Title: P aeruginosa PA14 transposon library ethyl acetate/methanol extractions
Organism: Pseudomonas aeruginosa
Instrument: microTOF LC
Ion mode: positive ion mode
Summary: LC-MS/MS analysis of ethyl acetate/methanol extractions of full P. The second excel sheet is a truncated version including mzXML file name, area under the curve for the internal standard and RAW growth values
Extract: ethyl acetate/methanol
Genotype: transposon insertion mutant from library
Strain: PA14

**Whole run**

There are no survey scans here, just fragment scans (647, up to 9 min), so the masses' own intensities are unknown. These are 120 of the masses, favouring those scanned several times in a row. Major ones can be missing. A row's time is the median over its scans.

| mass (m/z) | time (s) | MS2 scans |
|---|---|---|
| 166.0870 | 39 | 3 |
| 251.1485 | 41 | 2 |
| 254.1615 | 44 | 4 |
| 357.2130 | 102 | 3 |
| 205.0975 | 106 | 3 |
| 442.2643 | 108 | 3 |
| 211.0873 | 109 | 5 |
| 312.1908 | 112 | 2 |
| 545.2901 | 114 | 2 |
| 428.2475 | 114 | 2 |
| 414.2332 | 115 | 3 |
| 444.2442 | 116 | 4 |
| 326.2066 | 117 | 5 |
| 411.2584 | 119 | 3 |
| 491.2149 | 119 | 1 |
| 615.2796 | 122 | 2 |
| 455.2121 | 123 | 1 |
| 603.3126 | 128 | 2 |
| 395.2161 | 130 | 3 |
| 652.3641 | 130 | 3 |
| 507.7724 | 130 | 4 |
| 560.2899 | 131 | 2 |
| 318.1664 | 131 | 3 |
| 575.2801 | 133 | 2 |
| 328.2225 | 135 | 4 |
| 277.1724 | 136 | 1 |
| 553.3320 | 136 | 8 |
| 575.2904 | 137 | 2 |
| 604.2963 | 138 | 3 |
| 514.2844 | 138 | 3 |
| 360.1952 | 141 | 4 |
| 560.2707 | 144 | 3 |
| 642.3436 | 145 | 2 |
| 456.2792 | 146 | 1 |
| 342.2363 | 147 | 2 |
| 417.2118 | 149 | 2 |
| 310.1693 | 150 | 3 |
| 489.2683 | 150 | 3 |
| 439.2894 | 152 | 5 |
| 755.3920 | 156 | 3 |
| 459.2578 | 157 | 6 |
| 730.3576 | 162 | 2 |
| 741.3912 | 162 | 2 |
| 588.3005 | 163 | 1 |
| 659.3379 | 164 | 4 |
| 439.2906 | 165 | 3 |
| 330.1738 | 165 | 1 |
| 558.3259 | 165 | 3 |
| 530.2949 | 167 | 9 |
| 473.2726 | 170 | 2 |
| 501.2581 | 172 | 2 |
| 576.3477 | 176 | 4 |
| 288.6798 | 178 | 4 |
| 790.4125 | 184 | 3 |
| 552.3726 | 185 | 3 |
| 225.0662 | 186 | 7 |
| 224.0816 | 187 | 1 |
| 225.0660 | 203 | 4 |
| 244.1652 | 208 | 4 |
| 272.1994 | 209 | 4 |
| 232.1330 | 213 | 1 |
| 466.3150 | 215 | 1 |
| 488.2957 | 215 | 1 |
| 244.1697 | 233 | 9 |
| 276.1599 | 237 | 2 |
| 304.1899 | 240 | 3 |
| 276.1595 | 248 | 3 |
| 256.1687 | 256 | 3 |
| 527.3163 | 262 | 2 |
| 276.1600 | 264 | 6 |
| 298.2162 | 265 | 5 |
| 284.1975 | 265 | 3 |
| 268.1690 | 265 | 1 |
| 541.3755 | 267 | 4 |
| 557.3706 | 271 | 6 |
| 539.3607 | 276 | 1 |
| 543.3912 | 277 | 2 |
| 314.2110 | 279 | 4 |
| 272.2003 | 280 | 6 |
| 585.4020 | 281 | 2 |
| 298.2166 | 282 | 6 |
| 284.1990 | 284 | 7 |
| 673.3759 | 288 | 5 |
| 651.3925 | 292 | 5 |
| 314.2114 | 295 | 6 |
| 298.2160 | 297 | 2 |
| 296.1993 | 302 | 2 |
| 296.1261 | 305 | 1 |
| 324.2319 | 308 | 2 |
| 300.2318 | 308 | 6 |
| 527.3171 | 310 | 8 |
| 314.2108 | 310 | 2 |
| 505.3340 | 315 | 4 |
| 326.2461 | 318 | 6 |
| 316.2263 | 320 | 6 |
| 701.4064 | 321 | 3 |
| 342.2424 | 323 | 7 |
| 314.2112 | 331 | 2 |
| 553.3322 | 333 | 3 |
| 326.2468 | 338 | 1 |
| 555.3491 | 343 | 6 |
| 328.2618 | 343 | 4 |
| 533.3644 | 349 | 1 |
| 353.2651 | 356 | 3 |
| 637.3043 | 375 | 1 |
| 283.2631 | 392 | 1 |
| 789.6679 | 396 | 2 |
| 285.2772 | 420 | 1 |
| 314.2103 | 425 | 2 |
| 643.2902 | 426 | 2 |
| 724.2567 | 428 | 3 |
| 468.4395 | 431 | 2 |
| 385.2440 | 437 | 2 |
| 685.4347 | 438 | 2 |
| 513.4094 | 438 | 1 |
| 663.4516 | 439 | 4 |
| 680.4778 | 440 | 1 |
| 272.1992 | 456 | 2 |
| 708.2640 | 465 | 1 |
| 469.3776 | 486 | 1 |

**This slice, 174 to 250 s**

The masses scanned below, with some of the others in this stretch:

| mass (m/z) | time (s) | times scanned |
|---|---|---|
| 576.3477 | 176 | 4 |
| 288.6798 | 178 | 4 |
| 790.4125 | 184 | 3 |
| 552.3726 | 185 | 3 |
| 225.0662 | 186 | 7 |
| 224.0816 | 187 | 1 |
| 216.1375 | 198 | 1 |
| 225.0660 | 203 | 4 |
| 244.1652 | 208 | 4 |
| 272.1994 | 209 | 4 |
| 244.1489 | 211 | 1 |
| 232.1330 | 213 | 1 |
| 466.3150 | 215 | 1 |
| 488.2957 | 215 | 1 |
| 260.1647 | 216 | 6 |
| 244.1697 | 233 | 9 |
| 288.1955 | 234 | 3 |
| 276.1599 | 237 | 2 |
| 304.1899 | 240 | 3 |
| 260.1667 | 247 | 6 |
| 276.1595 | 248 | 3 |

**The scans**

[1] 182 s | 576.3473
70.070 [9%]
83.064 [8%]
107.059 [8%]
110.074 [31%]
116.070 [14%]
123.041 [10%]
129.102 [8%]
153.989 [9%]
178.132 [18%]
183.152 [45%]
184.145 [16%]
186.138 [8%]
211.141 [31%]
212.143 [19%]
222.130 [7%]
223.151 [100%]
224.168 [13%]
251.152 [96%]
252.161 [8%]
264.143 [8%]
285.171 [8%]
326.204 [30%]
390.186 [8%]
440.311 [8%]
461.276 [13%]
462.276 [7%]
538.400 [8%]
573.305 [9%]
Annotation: C28H46N7O6+; most likely C28H45N7O6 as [M+H]+. No structure assigned. A better scan would help confirm this.
Candidates for C28H45N7O6 [M+H]+, with the chance of each: CC(C)CC(NC(=O)C1CCCN1C(=O)C(CC(C)C)NC(=O)C(N)Cc1cnc[nH]1)C(=O)N1CCCC1C(=O)O, p=0.28; CCC(C)C(NC(=O)C1CCCN1C(=O)C(NC(=O)C(N)Cc1cnc[nH]1)C(C)CC)C(=O)N1CCCC1C(=O)O (in silico), p=0.03; not listed, p=0.69
Peak assignments: 107.059: C6H7N2+; 129.102: C6H13N2O+; 153.989: C4N3O4+; 178.132: C10H16N3+; 184.145: C9H18N3O+; 211.141: C6H19N4O4+; 212.143: C15H18N+; 223.151: C6H19N6O3+; 252.161: C14H22NO3+; 390.186: C17H24N7O4+; 461.276: C24H37N4O5+; 462.276: C23H36N5O5+

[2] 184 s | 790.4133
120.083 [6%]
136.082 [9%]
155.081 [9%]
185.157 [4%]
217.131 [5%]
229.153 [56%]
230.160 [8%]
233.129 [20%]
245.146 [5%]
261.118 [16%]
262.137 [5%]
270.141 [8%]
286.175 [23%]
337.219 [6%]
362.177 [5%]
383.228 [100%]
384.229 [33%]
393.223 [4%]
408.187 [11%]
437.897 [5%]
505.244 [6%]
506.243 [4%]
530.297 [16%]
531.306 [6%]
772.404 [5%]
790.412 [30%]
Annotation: [M+H]+ of C41H55N7O9; a weak lead is CCC(C)C(NC(=O)C1CCCN1C(=O)CNC(=O)C1CCCN1C(=O)C(Cc1ccccc1)NC(=O)C1CCCN1C(=O)C(N)Cc1ccc(O)cc1)C(=O)O or something close to it.
Peak assignments: 120.083: C8H10N+; 155.081: C7H11N2O2+; 229.153: C11H21N2O3+; 230.160: C9H20N5O2+; 233.129: C13H17N2O2+; 262.137: C10H20N3O5+; 270.141: C7H20N5O6+; 772.404: C41H54N7O8+ (H2O lost); 790.412: C41H56N7O9+ precursor

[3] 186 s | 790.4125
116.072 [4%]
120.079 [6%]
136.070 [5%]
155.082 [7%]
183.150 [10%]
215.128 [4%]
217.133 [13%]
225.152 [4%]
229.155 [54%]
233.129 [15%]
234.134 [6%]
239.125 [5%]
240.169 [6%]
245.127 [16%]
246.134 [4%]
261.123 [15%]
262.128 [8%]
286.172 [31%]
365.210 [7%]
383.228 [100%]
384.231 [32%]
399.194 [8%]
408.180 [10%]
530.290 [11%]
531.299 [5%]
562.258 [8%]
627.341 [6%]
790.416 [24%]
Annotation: [M+H]+ of C41H55N7O9; a weak lead is CCC(C)C(NC(=O)C1CCCN1C(=O)CNC(=O)C1CCCN1C(=O)C(Cc1ccccc1)NC(=O)C1CCCN1C(=O)C(N)Cc1ccc(O)cc1)C(=O)O or something close to it.
Peak assignments: 116.072: C5H10NO2+; 120.079: C8H10N+; 155.082: C7H11N2O2+; 183.150: C10H19N2O+; 217.133: C13H17N2O+; 229.155: C11H21N2O3+; 233.129: C13H17N2O2+; 245.127: C14H17N2O2+; 261.123: C14H17N2O3+; 286.172: C8H24N5O6+; 790.416: C41H56N7O9+ precursor

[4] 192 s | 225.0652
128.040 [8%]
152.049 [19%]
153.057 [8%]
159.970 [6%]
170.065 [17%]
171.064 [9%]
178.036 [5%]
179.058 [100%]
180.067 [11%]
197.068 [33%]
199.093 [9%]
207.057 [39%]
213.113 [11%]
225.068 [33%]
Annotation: Best ion formula, uncertain: C13H9N2O2+. A better scan would help confirm this.

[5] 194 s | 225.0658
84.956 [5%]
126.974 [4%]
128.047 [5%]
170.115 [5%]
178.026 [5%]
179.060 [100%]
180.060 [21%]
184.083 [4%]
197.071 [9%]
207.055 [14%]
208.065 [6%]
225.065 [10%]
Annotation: Likely phenazine-1-carboxylic acid, O=C(O)c1cccc2nc3ccccc3nc12 (C13H8N2O2, [M+H]+). Likely class: Diazanaphthalenes. A better scan would help confirm this.
Candidates for C13H8N2O2 [M+H]+, with the chance of each: phenazine-1-carboxylic acid, O=C(O)c1cccc2nc3ccccc3nc12, p=0.86; not listed, p=0.14
Peak assignments: 179.060: C12H7N2+ (CH2O2 lost); 197.071: C12H9N2O+ (CO lost); 207.055: C13H7N2O+ (H2O lost); 225.065: C13H9N2O2+ precursor

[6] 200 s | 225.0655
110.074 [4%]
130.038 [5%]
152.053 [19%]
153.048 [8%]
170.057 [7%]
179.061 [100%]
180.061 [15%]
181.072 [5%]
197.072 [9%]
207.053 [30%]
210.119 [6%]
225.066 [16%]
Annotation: Likely phenazine-1-carboxylic acid, O=C(O)c1cccc2nc3ccccc3nc12 (C13H8N2O2, [M+H]+). Likely class: Diazanaphthalenes. A better scan would help confirm this.
Candidates for C13H8N2O2 [M+H]+, with the chance of each: phenazine-1-carboxylic acid, O=C(O)c1cccc2nc3ccccc3nc12, p=0.87; not listed, p=0.13
Peak assignments: 179.061: C12H7N2+ (CH2O2 lost); 197.072: C12H9N2O+ (CO lost); 225.066: C13H9N2O2+ precursor

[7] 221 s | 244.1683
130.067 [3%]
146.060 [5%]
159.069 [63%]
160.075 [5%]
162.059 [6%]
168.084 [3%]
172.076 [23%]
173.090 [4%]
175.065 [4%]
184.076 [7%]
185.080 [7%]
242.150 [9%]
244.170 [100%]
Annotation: Likely HHQ, CCCCCCCc1cc(=O)c2ccccc2[nH]1 (C16H21NO, [M+H]+). Likely class: Quinolines and derivatives.
Candidates for C16H21NO [M+H]+, with the chance of each: HHQ, CCCCCCCc1cc(=O)c2ccccc2[nH]1, p=0.85; not listed, p=0.15
Peak assignments: 146.060: C9H8NO+ (*c1cc(=O)c2ccccc2[nH]1); 172.076: C11H10NO+ (*CCc1cc(=O)c2ccccc2[nH]1); 244.170: C16H22NO+ precursor

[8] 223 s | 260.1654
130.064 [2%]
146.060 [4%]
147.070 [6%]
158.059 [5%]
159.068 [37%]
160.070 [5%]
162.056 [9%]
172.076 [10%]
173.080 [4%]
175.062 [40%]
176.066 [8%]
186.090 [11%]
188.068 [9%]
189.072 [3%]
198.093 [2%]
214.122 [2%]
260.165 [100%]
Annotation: Probably not a sample metabolite as such: calcium adduct ion, CaC15H26N+.

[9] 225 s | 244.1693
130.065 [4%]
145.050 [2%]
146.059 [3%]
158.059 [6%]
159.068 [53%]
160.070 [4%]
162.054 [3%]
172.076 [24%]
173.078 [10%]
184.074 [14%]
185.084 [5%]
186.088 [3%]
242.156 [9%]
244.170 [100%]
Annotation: Likely HHQ, CCCCCCCc1cc(=O)c2ccccc2[nH]1 (C16H21NO, [M+H]+). Likely class: Quinolines and derivatives.
Candidates for C16H21NO [M+H]+, with the chance of each: HHQ, CCCCCCCc1cc(=O)c2ccccc2[nH]1, p=0.85; not listed, p=0.15
Peak assignments: 130.065: C9H8N+; 146.059: C9H8NO+ (*c1cc(=O)c2ccccc2[nH]1); 158.059: C10H8NO+ (*Cc1cc(=O)c2ccccc2[nH]1); 172.076: C11H10NO+ (*CCc1cc(=O)c2ccccc2[nH]1); 244.170: C16H22NO+ precursor

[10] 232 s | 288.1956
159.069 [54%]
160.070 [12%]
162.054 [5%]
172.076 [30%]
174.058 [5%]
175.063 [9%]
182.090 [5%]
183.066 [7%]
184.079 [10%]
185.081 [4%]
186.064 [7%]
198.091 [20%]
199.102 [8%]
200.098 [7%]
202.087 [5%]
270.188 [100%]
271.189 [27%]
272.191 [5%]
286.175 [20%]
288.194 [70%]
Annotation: Best ion formula, uncertain: C18H26NO2+. A better scan would help confirm this.
Peak assignments: 162.054: C9H8NO2+; 172.076: C11H10NO+; 202.087: C12H12NO2+ (C6H14 lost); 270.188: C18H24NO+ (H2O lost); 288.194: C18H26NO2+ precursor

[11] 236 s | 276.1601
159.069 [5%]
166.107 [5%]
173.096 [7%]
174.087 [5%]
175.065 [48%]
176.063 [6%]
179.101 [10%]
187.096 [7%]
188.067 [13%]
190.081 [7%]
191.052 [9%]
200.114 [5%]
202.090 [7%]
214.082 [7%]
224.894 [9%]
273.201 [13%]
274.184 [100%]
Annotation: C16H22NO3+; most likely C16H21NO3 as [M+H]+. No structure assigned. Much of the strong signal is not assigned to this ion.

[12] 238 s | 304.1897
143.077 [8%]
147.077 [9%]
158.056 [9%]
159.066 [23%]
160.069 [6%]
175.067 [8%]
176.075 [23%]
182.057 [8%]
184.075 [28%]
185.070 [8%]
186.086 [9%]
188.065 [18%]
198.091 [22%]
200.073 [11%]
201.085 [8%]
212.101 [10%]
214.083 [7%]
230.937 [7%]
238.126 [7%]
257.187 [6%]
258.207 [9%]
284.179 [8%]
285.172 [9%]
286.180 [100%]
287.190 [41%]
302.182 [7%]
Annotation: Best ion formula, uncertain: C18H26NO3+.
Peak assignments: 286.180: C18H24NO2+ (H2O lost)

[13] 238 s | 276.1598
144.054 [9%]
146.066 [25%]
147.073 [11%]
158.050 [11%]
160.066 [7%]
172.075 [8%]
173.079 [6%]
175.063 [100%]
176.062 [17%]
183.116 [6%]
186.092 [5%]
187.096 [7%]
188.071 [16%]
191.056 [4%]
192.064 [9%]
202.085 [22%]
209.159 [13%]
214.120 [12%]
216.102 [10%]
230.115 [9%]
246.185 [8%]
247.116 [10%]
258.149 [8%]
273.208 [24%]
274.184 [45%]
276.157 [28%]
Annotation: C16H22NO3+; most likely C16H21NO3 as [M+H]+. No structure assigned.
Peak assignments: 172.075: C11H10NO+; 183.116: C14H15+ (C2H7NO3 lost); 186.092: C12H12NO+ (C4H10O2 lost); 188.071: C11H10NO2+ (C5H12O lost); 192.064: C10H10NO3+ (C6H12 lost); 202.085: C12H12NO2+ (C4H10O lost); 216.102: C13H14NO2+ (C3H8O lost); 230.115: C14H16NO2+ (C2H6O lost); 258.149: C16H20NO2+ (H2O lost); 276.157: C16H22NO3+ precursor

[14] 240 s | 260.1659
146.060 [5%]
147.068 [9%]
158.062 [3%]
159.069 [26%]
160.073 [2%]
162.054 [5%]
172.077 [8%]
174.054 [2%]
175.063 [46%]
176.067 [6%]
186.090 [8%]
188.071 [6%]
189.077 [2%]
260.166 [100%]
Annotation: Probably not a sample metabolite as such: calcium adduct ion, CaC15H26N+.

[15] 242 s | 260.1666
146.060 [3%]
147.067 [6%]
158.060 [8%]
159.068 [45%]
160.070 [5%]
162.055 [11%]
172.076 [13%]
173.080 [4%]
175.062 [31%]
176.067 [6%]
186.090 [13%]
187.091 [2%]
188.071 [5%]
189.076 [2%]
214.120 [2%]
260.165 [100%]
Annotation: Probably not a sample metabolite as such: calcium adduct ion, CaC15H26N+.

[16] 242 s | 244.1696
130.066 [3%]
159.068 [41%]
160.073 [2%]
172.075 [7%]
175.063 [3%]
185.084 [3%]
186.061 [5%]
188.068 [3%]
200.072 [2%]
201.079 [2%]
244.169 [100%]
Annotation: Best ion formula, uncertain: C16H22NO+. A better scan would help confirm this.
Candidates for C16H21NO [M+H]+, with the chance of each: HHQ, CCCCCCCc1cc(=O)c2ccccc2[nH]1, p=0.08; 2-(5-methylhexyl)-1H-quinolin-4-one, CC(C)CCCCc1cc(=O)c2ccccc2[nH]1, p=0.04; not listed, p=0.88
Peak assignments: 130.066: C9H8N+; 172.075: C11H10NO+ (C5H12 lost); 244.169: C16H22NO+ precursor

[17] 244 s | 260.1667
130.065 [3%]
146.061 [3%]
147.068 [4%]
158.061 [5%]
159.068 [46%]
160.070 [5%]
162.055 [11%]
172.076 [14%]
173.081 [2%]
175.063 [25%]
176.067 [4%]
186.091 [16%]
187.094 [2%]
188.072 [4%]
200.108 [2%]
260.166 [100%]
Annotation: Probably not a sample metabolite as such: calcium adduct ion, CaC15H26N+.

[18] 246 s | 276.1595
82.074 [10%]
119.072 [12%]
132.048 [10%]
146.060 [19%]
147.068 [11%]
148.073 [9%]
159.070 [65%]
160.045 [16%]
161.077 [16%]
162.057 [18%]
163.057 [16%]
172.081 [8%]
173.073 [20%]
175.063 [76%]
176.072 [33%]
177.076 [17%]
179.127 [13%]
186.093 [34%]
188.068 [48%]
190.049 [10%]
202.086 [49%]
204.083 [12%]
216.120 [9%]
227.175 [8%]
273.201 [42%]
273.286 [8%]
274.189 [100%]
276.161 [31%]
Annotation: Best ion formula, uncertain: C16H22NO3+. A better scan would help confirm this.

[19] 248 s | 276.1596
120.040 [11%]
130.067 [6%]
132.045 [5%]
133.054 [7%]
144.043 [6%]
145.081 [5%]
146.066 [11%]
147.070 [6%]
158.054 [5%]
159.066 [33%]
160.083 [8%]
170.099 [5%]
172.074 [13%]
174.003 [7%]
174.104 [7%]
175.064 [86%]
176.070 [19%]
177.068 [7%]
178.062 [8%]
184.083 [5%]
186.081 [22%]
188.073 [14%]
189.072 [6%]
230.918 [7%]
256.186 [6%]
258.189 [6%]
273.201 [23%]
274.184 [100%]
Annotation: The ion is C16H22NO3+. Much of the strong signal is not assigned to this ion.

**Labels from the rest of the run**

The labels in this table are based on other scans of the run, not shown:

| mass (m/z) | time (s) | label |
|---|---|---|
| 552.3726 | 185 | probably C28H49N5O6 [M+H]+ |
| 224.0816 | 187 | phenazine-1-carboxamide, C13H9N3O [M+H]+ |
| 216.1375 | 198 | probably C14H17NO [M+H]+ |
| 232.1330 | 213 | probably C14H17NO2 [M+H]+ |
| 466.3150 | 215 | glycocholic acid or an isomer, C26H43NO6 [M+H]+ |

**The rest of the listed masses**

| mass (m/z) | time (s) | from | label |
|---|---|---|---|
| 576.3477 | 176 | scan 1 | probably C28H45N7O6 [M+H]+ |
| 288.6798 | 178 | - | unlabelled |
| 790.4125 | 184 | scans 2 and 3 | tentatively CCC(C)C(NC(=O)C1CCCN1C(=O)CNC(=O)C1CCCN1C(=O)C(Cc1ccccc1)NC(=O)C1CCCN1C(=O)C(N)Cc1ccc(O)cc1)C(=O)O or an isomer, C41H55N7O9 [M+H]+ |
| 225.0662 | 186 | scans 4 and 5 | likely phenazine-1-carboxylic acid, C13H8N2O2 [M+H]+ |
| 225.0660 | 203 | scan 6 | likely phenazine-1-carboxylic acid, C13H8N2O2 [M+H]+ |
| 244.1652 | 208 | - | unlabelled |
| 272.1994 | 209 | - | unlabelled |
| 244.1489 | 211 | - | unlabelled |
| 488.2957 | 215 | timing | probably [M+Na]+ of the molecule that gives 466.3150 (glycocholic acid or an isomer) |
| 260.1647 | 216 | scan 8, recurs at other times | probably a calcium adduct ion (perhaps background, or a peak's tail) |
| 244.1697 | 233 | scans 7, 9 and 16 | likely HHQ, C16H21NO [M+H]+ |
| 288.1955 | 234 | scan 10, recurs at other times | tentatively C18H26NO2+ (perhaps background, or a peak's tail) |
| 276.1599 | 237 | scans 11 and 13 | probably C16H21NO3 [M+H]+ (the spectrum may be mixed) |
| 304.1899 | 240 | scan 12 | tentatively C18H26NO3+ |
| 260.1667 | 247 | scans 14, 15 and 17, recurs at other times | probably a calcium adduct ion (perhaps background, or a peak's tail) |
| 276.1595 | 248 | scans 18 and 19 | tentatively C16H22NO3+ |

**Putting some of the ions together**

- At 215 s, 2 masses probably come from one molecule, glycocholic acid or an isomer (C26H43NO6): 466.3150 [M+H]+ and 488.2957 [M+Na]+.